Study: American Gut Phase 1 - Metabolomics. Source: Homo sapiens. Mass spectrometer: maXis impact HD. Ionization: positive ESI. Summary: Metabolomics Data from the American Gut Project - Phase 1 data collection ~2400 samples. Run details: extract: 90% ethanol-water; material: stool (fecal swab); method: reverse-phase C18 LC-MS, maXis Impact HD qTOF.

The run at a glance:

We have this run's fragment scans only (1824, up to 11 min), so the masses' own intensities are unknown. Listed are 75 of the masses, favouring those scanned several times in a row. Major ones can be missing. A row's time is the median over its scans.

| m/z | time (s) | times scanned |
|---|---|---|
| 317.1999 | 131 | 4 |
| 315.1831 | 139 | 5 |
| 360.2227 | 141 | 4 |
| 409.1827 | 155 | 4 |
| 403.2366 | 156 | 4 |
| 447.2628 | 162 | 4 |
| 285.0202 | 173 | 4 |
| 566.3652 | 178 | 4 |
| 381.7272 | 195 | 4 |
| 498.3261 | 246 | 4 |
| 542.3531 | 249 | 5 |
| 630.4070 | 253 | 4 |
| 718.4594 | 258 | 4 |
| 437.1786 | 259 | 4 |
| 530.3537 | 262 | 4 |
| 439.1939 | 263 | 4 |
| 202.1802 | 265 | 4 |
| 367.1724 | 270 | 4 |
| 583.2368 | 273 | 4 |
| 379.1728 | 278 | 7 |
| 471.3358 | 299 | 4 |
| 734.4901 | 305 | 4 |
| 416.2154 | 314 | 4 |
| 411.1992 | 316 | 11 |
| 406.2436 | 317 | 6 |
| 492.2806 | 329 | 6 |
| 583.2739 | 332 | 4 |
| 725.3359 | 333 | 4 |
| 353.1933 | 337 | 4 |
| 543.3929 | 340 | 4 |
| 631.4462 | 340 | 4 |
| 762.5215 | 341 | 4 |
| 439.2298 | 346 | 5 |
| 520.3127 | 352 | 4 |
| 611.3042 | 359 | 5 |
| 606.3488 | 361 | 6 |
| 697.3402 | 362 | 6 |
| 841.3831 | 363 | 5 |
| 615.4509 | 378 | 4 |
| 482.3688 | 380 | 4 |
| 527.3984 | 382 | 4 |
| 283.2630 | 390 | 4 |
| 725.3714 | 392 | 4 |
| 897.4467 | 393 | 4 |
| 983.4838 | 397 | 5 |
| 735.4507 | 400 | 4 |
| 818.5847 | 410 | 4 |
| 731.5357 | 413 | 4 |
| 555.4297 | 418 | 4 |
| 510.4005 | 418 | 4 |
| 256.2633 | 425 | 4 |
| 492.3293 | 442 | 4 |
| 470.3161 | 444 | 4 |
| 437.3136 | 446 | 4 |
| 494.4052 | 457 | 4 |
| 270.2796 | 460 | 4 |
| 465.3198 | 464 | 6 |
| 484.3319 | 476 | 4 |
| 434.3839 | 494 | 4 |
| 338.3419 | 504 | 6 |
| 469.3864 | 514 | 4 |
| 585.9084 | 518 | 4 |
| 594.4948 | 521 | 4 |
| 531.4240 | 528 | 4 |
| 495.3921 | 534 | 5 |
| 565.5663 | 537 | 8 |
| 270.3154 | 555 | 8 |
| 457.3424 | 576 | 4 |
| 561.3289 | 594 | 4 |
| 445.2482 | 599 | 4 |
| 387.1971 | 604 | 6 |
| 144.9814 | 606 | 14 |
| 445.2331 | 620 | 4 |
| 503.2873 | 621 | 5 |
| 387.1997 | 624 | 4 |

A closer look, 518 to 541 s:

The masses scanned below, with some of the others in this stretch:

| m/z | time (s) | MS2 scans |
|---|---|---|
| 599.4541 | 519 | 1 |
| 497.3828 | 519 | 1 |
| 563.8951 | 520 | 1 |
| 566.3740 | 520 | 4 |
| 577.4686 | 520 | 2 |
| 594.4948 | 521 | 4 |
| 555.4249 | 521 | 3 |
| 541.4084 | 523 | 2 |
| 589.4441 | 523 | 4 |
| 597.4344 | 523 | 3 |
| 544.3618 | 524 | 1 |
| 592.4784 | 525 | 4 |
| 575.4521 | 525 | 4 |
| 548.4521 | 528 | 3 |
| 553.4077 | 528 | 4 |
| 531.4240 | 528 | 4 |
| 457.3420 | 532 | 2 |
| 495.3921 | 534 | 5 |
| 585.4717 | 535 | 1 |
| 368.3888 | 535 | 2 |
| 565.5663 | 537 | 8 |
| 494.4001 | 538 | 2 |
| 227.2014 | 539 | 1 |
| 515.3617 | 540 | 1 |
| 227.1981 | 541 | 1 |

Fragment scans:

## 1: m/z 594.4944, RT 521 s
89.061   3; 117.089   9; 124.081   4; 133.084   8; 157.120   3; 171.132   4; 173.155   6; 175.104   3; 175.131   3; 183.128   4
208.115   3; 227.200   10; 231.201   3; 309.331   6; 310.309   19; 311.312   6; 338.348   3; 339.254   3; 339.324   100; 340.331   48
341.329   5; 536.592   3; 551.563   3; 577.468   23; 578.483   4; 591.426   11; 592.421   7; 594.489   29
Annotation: Precursor loses NH3 to 577.468. Likely formula C32H64O8 ([M+NH4]+, ion C32H68NO8+).

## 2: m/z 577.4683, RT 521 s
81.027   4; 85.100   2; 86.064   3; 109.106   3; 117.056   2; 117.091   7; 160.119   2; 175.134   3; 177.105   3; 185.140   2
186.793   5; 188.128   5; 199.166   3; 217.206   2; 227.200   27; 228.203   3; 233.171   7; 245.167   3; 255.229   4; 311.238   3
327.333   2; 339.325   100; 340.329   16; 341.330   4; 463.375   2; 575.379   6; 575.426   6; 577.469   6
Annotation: Comes out with scan 1, and the two masses fit one molecule, C32H64O8, as [M+NH4]+ there and [M+H]+ here. So this ion is probably C32H65O8+.

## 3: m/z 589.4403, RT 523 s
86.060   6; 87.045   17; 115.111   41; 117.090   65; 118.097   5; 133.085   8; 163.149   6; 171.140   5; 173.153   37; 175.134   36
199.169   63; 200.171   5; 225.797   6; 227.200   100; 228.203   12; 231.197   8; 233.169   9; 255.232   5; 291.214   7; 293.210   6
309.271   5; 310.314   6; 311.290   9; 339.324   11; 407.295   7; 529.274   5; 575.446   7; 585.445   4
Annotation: Low-mass fragments fit 87.045 C4H7O2+, 86.060 C4H8NO+.

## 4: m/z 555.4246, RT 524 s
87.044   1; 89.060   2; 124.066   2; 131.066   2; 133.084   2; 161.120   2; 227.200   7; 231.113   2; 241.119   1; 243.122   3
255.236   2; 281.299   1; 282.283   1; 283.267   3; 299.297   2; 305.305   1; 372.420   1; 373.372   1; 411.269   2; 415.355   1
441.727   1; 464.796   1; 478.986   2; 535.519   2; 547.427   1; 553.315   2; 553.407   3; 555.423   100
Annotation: Composition C30H60NaO7+; not identified further. A better scan would help confirm this.

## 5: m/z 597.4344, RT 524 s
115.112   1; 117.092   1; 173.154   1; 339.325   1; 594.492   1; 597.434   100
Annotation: Ion formula probably C32H62NaO8+. This ion alone may not settle the call. Estimated probability 0.69.

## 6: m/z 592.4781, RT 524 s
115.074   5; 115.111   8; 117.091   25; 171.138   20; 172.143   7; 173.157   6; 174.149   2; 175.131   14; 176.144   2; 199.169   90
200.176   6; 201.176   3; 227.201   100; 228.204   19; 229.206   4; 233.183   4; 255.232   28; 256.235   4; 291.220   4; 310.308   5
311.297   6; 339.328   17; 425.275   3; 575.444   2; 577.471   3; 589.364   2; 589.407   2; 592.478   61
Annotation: Ion formula probably C32H66NO8+. This ion alone may not settle the call. Estimated probability 0.79.

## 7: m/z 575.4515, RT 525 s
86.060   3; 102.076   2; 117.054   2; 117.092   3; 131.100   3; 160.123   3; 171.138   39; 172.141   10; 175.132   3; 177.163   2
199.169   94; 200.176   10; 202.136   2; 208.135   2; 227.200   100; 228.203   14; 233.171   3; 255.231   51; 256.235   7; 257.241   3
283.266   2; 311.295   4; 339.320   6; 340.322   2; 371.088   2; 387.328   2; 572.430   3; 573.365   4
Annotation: Tentatively CCCCCCCCCCCC(=O)OCCOCCOCCOCCOCCOC(=O)CCCCCCCCC or a related isomer (C32H62O8, [M+H]+). Estimated probability 0.70. Likely class: Glycerolipids.

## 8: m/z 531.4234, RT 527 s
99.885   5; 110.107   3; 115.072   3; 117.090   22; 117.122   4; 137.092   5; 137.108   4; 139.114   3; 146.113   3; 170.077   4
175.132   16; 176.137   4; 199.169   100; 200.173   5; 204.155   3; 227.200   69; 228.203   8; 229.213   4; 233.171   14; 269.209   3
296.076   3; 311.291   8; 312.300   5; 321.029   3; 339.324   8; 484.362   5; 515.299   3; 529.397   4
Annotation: Composition C30H59O7+; not identified further. A better scan would help confirm this. Estimated probability 0.92.

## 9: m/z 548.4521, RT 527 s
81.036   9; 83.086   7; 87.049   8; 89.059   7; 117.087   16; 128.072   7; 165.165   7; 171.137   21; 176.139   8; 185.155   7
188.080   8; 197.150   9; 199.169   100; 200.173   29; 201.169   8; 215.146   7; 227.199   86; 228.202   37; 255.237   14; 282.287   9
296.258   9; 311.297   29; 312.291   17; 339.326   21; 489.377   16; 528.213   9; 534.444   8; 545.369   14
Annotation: Precursor loses C3H9N to 489.377. Ion formula probably C30H62NO7+. Estimated probability 0.83.

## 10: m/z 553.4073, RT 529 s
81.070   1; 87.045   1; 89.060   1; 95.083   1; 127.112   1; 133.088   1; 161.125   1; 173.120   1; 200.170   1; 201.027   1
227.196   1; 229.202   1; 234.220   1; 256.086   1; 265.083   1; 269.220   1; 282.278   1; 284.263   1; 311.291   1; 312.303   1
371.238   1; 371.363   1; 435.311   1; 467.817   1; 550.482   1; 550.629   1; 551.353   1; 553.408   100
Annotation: Ion formula probably C30H58NaO7+. A better scan would help confirm this.

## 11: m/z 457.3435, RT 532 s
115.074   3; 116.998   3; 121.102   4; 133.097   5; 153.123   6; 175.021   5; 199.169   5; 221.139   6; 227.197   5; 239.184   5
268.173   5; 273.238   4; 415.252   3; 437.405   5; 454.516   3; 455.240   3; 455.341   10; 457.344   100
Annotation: Ion formula probably C28H45N2O3+. A better scan would help confirm this.

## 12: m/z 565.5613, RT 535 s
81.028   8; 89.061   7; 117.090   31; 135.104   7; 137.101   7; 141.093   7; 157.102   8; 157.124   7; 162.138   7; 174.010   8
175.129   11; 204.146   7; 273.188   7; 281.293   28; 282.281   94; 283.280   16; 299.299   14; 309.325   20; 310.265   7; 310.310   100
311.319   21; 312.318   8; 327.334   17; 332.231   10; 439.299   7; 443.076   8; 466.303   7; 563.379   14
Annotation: Low-mass fragments fit 157.102 C12H13+.

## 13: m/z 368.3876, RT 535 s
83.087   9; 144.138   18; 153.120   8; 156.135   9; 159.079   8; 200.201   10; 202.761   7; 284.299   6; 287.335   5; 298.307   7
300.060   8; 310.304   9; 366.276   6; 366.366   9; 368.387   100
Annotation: Ion formula probably C24H50NO+.

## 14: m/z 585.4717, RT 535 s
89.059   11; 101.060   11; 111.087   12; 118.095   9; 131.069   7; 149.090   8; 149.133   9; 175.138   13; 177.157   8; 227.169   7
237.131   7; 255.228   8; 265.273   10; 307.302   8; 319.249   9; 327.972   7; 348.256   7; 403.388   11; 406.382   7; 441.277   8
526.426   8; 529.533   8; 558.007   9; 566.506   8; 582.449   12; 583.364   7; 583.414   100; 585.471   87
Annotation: Low-mass fragments fit 149.133 C11H17+, 101.060 C5H9O2+, 89.059 C4H9O2+.

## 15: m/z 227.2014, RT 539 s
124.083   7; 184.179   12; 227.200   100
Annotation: Ion formula probably C14H27O2+. May be an in-source fragment.

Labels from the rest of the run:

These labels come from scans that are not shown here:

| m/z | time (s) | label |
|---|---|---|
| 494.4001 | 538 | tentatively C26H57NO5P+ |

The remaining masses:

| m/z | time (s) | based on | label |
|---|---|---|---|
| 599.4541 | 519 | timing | probably [M+Na]+ of the molecule that gives 594.4948 (C32H64O8) |
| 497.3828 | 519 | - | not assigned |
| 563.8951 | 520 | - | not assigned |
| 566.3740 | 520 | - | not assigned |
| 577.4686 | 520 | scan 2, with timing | probably [M+H]+ of the molecule that gives 594.4948 (C32H64O8) |
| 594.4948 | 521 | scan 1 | probably C32H64O8 [M+NH4]+ |
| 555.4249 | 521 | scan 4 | probably C30H60NaO7+ |
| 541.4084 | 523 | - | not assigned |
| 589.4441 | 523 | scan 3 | not assigned |
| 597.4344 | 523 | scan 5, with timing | probably [M+Na]+ of the molecule that gives 575.4521 (C32H62O8), usually a lab contaminant |
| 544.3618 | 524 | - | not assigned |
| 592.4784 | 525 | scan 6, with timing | probably [M+NH4]+ of the molecule that gives 575.4521 (C32H62O8), usually a lab contaminant |
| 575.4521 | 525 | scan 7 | tentatively CCCCCCCCCCCC(=O)OCCOCCOCCOCCOCCOC(=O)CCCCCCCCC or an isomer, C32H62O8 [M+H]+, usually a lab contaminant |
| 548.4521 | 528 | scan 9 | tentatively C30H62NO7+ |
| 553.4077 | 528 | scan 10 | tentatively C30H58NaO7+ |
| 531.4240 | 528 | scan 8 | probably C30H59O7+ |
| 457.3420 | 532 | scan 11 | tentatively C28H45N2O3+ |
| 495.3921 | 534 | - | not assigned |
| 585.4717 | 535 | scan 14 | not assigned |
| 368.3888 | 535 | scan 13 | tentatively C24H50NO+ |
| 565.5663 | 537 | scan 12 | not assigned |
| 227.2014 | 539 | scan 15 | tentatively C14H27O2+ |
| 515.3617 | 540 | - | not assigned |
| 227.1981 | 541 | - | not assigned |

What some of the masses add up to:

- At 521 s, 3 masses probably come from one molecule, C32H64O8: 594.4948 [M+NH4]+, 577.4686 [M+H]+ and 599.4541 [M+Na]+.
- At 525 s, 3 masses probably come from one molecule, tentatively CCCCCCCCCCCC(=O)OCCOCCOCCOCCOCCOC(=O)CCCCCCCCC or an isomer (C32H62O8), usually a lab contaminant: 575.4521 [M+H]+, 597.4344 [M+Na]+ and 592.4784 [M+NH4]+.